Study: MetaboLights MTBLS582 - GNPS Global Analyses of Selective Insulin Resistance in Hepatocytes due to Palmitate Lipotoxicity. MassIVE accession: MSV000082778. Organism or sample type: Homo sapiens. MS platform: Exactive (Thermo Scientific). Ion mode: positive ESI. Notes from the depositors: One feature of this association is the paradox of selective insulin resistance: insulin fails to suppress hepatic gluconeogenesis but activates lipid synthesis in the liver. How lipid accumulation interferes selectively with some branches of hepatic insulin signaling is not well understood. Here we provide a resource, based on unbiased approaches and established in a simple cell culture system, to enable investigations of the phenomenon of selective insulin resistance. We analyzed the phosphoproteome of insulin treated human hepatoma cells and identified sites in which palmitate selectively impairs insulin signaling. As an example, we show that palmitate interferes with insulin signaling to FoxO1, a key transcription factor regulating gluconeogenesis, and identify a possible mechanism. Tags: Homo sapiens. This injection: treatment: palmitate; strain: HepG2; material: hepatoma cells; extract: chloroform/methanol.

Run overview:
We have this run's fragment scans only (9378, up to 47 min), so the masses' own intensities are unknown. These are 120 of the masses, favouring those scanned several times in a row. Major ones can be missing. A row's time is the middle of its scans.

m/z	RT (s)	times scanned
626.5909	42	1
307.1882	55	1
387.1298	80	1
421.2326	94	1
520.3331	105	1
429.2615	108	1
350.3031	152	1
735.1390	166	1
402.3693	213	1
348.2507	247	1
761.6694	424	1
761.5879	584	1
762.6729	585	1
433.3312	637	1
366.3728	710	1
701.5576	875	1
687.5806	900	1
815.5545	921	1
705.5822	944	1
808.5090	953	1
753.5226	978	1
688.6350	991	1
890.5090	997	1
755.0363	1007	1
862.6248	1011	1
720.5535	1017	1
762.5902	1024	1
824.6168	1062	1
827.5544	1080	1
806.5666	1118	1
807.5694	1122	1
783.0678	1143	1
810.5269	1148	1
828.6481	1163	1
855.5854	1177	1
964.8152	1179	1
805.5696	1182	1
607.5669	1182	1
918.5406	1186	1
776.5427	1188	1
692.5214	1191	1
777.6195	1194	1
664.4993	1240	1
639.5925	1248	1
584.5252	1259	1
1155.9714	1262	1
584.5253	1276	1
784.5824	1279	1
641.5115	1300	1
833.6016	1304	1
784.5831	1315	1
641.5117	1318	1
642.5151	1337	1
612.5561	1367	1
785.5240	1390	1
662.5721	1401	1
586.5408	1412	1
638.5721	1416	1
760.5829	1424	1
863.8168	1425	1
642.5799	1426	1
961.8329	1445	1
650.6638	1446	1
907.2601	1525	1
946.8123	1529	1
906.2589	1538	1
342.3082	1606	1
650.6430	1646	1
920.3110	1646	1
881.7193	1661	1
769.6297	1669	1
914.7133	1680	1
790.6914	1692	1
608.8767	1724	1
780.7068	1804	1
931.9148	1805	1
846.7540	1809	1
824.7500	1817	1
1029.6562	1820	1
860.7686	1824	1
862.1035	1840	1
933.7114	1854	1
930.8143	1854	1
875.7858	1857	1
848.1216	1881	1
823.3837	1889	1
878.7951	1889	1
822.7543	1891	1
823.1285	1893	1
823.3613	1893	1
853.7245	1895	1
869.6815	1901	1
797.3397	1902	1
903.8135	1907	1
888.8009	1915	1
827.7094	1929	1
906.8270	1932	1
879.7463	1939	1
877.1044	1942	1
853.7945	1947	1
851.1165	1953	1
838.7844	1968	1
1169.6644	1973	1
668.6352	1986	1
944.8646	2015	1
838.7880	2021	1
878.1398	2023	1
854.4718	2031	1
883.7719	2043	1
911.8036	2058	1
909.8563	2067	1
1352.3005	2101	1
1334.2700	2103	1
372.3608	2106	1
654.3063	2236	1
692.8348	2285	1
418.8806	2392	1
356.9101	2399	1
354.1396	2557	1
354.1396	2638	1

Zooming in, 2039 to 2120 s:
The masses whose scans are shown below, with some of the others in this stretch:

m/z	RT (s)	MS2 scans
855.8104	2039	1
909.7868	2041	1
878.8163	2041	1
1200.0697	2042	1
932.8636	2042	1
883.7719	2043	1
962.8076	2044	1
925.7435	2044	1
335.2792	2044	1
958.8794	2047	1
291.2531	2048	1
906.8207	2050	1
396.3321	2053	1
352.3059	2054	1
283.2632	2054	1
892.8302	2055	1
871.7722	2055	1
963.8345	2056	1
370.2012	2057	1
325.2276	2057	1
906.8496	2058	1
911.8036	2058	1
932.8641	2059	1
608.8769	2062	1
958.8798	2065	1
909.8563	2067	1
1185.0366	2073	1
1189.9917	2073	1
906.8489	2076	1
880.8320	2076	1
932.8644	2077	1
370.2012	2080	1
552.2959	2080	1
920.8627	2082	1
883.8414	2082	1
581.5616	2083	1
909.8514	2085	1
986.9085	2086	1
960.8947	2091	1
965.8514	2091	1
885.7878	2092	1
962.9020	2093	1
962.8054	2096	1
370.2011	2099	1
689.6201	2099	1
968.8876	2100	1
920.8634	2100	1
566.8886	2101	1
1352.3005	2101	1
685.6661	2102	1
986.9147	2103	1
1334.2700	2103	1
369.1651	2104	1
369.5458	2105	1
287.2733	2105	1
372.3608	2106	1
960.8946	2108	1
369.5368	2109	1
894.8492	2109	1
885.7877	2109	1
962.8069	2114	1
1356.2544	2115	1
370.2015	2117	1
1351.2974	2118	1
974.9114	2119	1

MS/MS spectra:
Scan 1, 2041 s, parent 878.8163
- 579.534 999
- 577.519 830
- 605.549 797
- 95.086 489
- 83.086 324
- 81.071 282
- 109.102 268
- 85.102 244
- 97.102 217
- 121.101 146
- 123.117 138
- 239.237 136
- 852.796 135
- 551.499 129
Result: Lipid: TG 52:1 (C55H104O6, [M+NH4]+).
Peak assignments: 239.237 C16H31O+; 123.117 C9H15+; 121.101 C9H13+; 109.102 C8H13+; 97.102 C7H13+; 95.086 C7H11+; 85.102 C6H13+; 83.086 C6H11+; 81.071 C6H9+

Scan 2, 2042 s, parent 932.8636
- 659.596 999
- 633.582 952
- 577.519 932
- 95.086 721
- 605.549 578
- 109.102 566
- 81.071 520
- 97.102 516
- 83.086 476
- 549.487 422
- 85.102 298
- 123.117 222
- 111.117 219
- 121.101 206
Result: Level 3: TG 56:2 | C59H110O6 | [M+NH4]+. Only the total of carbons and double bonds is known.
Peak assignments: 123.117 C9H15+; 121.101 C9H13+; 111.117 C8H15+; 109.102 C8H13+; 97.102 C7H13+; 95.086 C7H11+; 85.102 C6H13+; 83.086 C6H11+; 81.071 C6H9+

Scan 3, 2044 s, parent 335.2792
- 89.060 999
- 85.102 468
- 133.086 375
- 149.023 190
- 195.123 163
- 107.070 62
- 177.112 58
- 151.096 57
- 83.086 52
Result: Likely formula C18H38O5 ([M+H]+, ion C18H39O5+). Class: Organooxygen compounds.
Peak assignments: 195.123 C8H19O5+; 151.096 C6H15O4+; 107.070 C4H11O3+; 85.102 C6H13+; 83.086 C6H11+

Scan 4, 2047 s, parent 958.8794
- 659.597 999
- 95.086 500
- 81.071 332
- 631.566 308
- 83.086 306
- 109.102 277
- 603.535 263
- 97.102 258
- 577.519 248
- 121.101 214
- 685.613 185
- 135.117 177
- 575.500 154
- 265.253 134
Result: [M+NH4]+ of TG 58:3, C61H112O6 (rule-based lipid annotation).
Peak assignments: 685.613 C45H81O4+; 265.253 C18H33O+; 135.117 C10H15+; 121.101 C9H13+; 109.102 C8H13+; 97.102 C7H13+; 95.086 C7H11+; 83.086 C6H11+; 81.071 C6H9+

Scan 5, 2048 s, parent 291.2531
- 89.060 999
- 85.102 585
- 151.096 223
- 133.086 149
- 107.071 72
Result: Likely formula C16H34O4 ([M+H]+, ion C16H35O4+).
Peak assignments: 151.096 C6H15O4+; 107.071 C4H11O3+; 85.102 C6H13+

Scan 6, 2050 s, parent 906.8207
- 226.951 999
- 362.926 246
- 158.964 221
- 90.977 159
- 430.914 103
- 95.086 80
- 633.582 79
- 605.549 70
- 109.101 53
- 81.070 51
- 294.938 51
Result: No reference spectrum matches. Formula: undetermined. By mass alone: 109.101 C8H13+, 95.086 C7H11+, 81.070 C6H9+.

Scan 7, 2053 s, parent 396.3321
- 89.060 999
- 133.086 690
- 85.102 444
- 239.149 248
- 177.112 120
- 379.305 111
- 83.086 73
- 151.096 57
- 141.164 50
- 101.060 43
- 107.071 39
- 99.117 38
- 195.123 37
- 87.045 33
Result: Likely formula C20H42O6 ([M+NH4]+, ion C20H46NO6+).
Ranked candidates for C20H42O6 [M+NH4]+: 2-[2-[2-[2-(2-decoxyethoxy)ethoxy]ethoxy]ethoxy]ethanol, CCCCCCCCCCOCCOCCOCCOCCOCCO (0.52); CCCCC(C)CCCCOCCOCCOCCOCCOCCO (0.06); CCCCCCC(C)CCOCCOCCOCCOCCOCCO (0.05); CC(C)CCCCCCCOCCOCCOCCOCCOCCO (0.04); CCCCCC(C)CCCOCCOCCOCCOCCOCCO (0.04); other (0.29)
Peak assignments: 239.149 C10H23O6+; 177.112 C8H17O4+; 151.096 C6H15O4+; 141.164 C10H21+; 133.086 C6H13O3+; 101.060 C5H9O2+; 89.060 C4H9O2+; 85.102 C6H13+; 83.086 C6H11+

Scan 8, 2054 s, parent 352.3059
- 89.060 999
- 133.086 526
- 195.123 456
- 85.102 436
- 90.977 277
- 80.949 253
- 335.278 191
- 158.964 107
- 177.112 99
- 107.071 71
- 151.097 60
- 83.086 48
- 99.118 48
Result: Likely formula C18H38O5 ([M+NH4]+, ion C18H42NO5+).
Ranked candidates for C18H38O5 [M+NH4]+: 2-[2-[2-(2-decoxyethoxy)ethoxy]ethoxy]ethanol, CCCCCCCCCCOCCOCCOCCOCCO (0.20); 2-[2-[2-[2-(8-methylnonoxy)ethoxy]ethoxy]ethoxy]ethanol, CC(C)CCCCCCCOCCOCCOCCOCCO (0.05); other (0.75)
Peak assignments: 195.123 C8H19O5+; 151.097 C6H15O4+; 107.071 C4H11O3+; 99.118 C7H15+; 85.102 C6H13+; 83.086 C6H11+

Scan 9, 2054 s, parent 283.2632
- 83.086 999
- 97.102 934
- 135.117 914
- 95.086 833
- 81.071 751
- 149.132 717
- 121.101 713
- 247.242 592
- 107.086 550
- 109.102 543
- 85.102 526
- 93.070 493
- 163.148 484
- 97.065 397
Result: Ion formula C18H35O2+; adduct and structure open.
Peak assignments: 149.132 C11H17+; 135.117 C10H15+; 121.101 C9H13+; 109.102 C8H13+; 107.086 C8H11+; 97.102 C7H13+; 97.065 C6H9O+; 95.086 C7H11+; 93.070 C7H9+; 85.102 C6H13+; 83.086 C6H11+; 81.071 C6H9+

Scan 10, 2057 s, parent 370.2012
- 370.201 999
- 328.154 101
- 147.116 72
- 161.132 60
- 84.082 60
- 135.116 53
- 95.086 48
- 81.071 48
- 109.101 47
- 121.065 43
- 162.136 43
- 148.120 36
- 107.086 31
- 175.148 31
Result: Ion formula C22H28NO4+; adduct and structure open.
Peak assignments: 370.201 precursor; 161.132 C12H17+; 147.116 C11H15+; 135.116 C10H15+; 121.065 C8H9O+; 109.101 C8H13+; 107.086 C8H11+; 95.086 C7H11+; 84.082 C5H10N+; 81.071 C6H9+

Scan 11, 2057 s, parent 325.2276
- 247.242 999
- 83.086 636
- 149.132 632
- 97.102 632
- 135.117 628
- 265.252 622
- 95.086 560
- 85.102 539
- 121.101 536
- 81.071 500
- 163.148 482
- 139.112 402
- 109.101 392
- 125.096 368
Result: Ion formula C21H29N2O+; adduct and structure open.
Peak assignments: 163.148 C12H19+; 149.132 C11H17+; 139.112 C9H15O+; 135.117 C10H15+; 125.096 C8H13O+; 121.101 C9H13+; 109.101 C8H13+; 97.102 C7H13+; 95.086 C7H11+; 85.102 C6H13+; 83.086 C6H11+; 81.071 C6H9+

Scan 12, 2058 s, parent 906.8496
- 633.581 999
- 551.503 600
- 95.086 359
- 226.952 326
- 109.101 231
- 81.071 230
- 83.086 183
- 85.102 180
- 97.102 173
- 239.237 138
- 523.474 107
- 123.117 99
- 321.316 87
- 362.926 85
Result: Level 3: TG 54:1 | C57H108O6 | [M+NH4]+. Only the total of carbons and double bonds is known.
Peak assignments: 523.474 C33H63O4+; 321.316 C22H41O+; 123.117 C9H15+; 109.101 C8H13+; 97.102 C7H13+; 95.086 C7H11+; 85.102 C6H13+; 83.086 C6H11+; 81.071 C6H9+

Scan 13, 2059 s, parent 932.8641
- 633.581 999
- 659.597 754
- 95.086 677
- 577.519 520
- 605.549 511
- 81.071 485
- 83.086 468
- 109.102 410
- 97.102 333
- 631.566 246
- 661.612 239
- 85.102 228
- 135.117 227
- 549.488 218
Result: Lipid: TG 56:2 (C59H110O6, [M+NH4]+). Sum composition; the individual chains are not resolved.
Peak assignments: 135.117 C10H15+; 109.102 C8H13+; 97.102 C7H13+; 95.086 C7H11+; 85.102 C6H13+; 83.086 C6H11+; 81.071 C6H9+

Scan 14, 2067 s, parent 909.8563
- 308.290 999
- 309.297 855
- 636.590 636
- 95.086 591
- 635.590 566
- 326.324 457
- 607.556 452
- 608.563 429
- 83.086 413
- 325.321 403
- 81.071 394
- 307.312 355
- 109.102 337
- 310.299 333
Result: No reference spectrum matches. Formula: undetermined. By mass alone: 109.102 C8H13+, 95.086 C7H11+, 83.086 C6H11+, 81.071 C6H9+.

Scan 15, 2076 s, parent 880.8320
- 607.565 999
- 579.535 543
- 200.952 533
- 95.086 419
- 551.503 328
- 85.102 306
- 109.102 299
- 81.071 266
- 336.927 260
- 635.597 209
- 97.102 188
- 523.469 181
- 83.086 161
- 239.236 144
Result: Level 3: TG 52:0 | C55H106O6 | [M+NH4]+. Sum composition; the individual chains are not resolved.
Peak assignments: 109.102 C8H13+; 97.102 C7H13+; 95.086 C7H11+; 85.102 C6H13+; 83.086 C6H11+; 81.071 C6H9+

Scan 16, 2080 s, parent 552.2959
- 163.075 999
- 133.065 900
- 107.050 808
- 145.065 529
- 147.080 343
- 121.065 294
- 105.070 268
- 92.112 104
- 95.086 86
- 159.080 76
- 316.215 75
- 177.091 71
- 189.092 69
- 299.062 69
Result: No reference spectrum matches. Formula: undetermined. By mass alone: 107.050 C7H7O+, 105.070 C8H9+, 95.086 C7H11+.

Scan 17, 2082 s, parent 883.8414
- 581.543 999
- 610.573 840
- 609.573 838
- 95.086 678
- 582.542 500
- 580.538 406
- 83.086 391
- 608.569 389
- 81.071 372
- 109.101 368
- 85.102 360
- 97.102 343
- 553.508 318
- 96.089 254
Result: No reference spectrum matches. Formula: undetermined. By mass alone: 109.101 C8H13+, 97.102 C7H13+, 95.086 C7H11+, 85.102 C6H13+, 83.086 C6H11+, 81.071 C6H9+.

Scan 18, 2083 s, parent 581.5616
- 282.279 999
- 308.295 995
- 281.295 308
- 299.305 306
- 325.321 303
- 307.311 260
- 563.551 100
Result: Likely formula C36H72N2O3 ([M+H]+, ion C36H73N2O3+).

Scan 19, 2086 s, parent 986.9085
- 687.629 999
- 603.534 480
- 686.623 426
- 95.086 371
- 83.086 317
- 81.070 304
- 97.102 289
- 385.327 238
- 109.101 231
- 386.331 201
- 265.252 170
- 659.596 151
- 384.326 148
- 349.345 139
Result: [M+NH4]+ of TG 60:3, C63H116O6 (rule-based lipid annotation). Sum composition; the individual chains are not resolved.
Peak assignments: 686.623 C45H82O4+•; 384.326 C26H42NO+; 109.101 C8H13+; 97.102 C7H13+; 95.086 C7H11+; 83.086 C6H11+; 81.070 C6H9+

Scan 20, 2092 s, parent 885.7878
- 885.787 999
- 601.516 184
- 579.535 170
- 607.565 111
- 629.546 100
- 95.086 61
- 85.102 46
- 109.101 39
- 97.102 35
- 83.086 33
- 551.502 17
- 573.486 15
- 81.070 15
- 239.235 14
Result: Ion formula C55H106NaO6+; adduct and structure open. Class: Glycerolipids.
Peak assignments: 885.787 precursor; 607.565 C37H76NaO4+; 579.535 C35H72NaO4+; 573.486 C35H66NaO4+; 551.502 C33H68NaO4+; 109.101 C8H13+; 97.102 C7H13+; 95.086 C7H11+; 85.102 C6H13+; 83.086 C6H11+; 81.070 C6H9+

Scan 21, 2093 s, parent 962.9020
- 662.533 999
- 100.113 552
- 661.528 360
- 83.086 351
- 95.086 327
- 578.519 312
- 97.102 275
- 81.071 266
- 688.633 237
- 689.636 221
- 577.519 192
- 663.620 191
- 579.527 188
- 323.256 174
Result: Ion formula C61H118NO6+; adduct and structure open. What was isolated is the M+2 isotope of that ion.

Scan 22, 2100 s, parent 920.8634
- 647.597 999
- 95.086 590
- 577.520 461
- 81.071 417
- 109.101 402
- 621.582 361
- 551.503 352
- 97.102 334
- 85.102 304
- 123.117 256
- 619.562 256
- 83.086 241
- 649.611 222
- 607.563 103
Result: Lipid: TG 55:1 (C58H110O6, [M+NH4]+). Sum composition; the individual chains are not resolved.
Peak assignments: 577.520 C37H69O4+; 123.117 C9H15+; 109.101 C8H13+; 97.102 C7H13+; 95.086 C7H11+; 85.102 C6H13+; 83.086 C6H11+; 81.071 C6H9+

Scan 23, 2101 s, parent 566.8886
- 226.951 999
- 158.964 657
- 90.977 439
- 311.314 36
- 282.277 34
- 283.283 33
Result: Likely salt cluster ion.

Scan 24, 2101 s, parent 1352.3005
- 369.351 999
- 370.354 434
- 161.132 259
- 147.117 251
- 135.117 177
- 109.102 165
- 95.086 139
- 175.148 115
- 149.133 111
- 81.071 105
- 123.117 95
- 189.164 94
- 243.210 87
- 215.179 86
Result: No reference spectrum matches. Formula: undetermined. By mass alone: 149.133 C11H17+, 135.117 C10H15+, 123.117 C9H15+, 109.102 C8H13+, 95.086 C7H11+, 81.071 C6H9+.

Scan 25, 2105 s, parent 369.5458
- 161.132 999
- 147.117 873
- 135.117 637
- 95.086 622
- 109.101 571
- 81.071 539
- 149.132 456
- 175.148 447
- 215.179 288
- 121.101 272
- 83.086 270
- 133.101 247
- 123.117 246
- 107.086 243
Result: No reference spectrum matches. Formula: undetermined. By mass alone: 133.101 C10H13+, 123.117 C9H15+, 121.101 C9H13+, 109.101 C8H13+, 107.086 C8H11+, 95.086 C7H11+, 83.086 C6H11+, 81.071 C6H9+.

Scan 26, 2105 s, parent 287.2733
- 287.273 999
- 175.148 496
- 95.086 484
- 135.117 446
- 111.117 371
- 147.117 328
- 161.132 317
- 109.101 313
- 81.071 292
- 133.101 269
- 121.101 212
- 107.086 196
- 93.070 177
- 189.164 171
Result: Ion formula C21H35+; adduct and structure open.
Peak assignments: 287.273 precursor; 189.164 C14H21+ (C7H14 lost); 175.148 C13H19+; 161.132 C12H17+; 147.117 C11H15+; 135.117 C10H15+; 133.101 C10H13+; 121.101 C9H13+; 111.117 C8H15+; 109.101 C8H13+; 107.086 C8H11+; 95.086 C7H11+; 93.070 C7H9+; 81.071 C6H9+

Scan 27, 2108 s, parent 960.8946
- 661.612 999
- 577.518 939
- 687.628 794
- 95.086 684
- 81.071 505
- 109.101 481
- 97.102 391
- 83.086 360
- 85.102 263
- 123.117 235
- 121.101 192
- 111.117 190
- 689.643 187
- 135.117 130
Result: [M+NH4]+ of TG 58:2, C61H114O6 (rule-based lipid annotation). Only the total of carbons and double bonds is known.
Peak assignments: 135.117 C10H15+; 123.117 C9H15+; 121.101 C9H13+; 111.117 C8H15+; 109.101 C8H13+; 97.102 C7H13+; 95.086 C7H11+; 85.102 C6H13+; 83.086 C6H11+; 81.071 C6H9+

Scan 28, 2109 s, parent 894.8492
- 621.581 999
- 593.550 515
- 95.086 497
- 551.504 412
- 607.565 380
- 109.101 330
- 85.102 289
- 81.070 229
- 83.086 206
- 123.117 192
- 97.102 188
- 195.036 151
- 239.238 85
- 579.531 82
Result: Level 3: TG 53:0 | C56H108O6 | [M+NH4]+.
Peak assignments: 551.504 C35H67O4+; 239.238 C16H31O+; 123.117 C9H15+; 109.101 C8H13+; 97.102 C7H13+; 95.086 C7H11+; 85.102 C6H13+; 83.086 C6H11+; 81.070 C6H9+

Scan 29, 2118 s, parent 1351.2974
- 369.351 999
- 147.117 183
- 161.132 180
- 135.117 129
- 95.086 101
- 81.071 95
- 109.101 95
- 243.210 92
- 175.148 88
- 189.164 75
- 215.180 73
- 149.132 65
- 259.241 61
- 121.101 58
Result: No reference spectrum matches. Formula: undetermined. By mass alone: 121.101 C9H13+, 109.101 C8H13+, 95.086 C7H11+, 81.071 C6H9+.

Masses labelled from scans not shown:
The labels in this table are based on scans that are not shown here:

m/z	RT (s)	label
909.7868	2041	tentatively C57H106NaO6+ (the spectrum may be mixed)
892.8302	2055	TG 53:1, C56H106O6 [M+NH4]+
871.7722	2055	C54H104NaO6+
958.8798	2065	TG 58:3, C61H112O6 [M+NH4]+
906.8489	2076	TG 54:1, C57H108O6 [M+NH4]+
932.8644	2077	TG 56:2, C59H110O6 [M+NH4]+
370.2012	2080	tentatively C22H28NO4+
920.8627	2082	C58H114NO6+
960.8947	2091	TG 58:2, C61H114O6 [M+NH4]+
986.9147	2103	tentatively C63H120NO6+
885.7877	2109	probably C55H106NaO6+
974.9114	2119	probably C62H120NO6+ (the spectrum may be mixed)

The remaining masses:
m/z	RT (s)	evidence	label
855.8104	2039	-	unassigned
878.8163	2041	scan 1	TG 52:1, C55H104O6 [M+NH4]+
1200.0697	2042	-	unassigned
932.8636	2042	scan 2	TG 56:2, C59H110O6 [M+NH4]+
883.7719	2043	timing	probably [M+Na]+ of the molecule that gives 878.8163 (TG 52:1)
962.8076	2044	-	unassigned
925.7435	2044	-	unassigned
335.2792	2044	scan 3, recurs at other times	probably C18H38O5 [M+H]+ (perhaps background, or a peak's tail)
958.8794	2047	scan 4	TG 58:3, C61H112O6 [M+NH4]+
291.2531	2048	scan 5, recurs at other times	probably C16H34O4 [M+H]+ (perhaps background, or a peak's tail)
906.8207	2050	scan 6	unassigned
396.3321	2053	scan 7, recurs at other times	probably C20H42O6 [M+NH4]+ (perhaps background, or a peak's tail)
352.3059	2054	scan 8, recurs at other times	probably C18H38O5 [M+NH4]+ (perhaps background, or a peak's tail)
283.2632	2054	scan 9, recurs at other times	C18H35O2+ (perhaps background, or a peak's tail)
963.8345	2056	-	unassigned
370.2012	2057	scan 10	C22H28NO4+
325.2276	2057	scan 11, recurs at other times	C21H29N2O+ (perhaps background, or a peak's tail)
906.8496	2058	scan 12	TG 54:1, C57H108O6 [M+NH4]+
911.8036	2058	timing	probably [M+Na]+ of the molecule that gives 906.8496 (TG 54:1)
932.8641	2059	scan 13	TG 56:2, C59H110O6 [M+NH4]+
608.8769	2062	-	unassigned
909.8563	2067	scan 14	unassigned
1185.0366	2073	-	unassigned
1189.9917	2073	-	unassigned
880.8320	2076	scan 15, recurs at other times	TG 52:0, C55H106O6 [M+NH4]+ (perhaps background, or a peak's tail)
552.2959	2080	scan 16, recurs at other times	unassigned (perhaps background, or a peak's tail)
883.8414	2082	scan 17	unassigned
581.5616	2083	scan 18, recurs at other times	probably C36H72N2O3 [M+H]+ (perhaps background, or a peak's tail)
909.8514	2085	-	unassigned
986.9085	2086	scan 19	TG 60:3, C63H116O6 [M+NH4]+
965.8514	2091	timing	probably [M+Na]+ of the molecule that gives 960.8947 (TG 58:2)
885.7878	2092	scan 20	C55H106NaO6+
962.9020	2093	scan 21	perhaps an isotope peak of C61H118NO6+
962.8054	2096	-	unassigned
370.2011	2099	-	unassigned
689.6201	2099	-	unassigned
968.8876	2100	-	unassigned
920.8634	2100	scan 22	TG 55:1, C58H110O6 [M+NH4]+
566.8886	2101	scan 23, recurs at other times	probably a salt cluster ion (perhaps background, or a peak's tail)
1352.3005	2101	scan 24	unassigned
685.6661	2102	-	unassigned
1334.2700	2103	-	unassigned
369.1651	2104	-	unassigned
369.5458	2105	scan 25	unassigned
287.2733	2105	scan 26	C21H35+
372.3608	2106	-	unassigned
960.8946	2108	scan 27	TG 58:2, C61H114O6 [M+NH4]+
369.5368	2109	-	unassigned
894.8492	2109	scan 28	TG 53:0, C56H108O6 [M+NH4]+
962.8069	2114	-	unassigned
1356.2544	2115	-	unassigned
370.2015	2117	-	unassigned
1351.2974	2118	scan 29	unassigned

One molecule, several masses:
- At 2041 s, 2 masses probably come from one molecule, TG 52:1 (C55H104O6): 878.8163 [M+NH4]+ and 883.7719 [M+Na]+.
- At 2058 s, 2 masses probably come from one molecule, TG 54:1 (C57H108O6): 906.8496 [M+NH4]+ and 911.8036 [M+Na]+.
- At 2091 s, 2 masses probably come from one molecule, TG 58:2 (C61H114O6): 960.8947 [M+NH4]+ and 965.8514 [M+Na]+.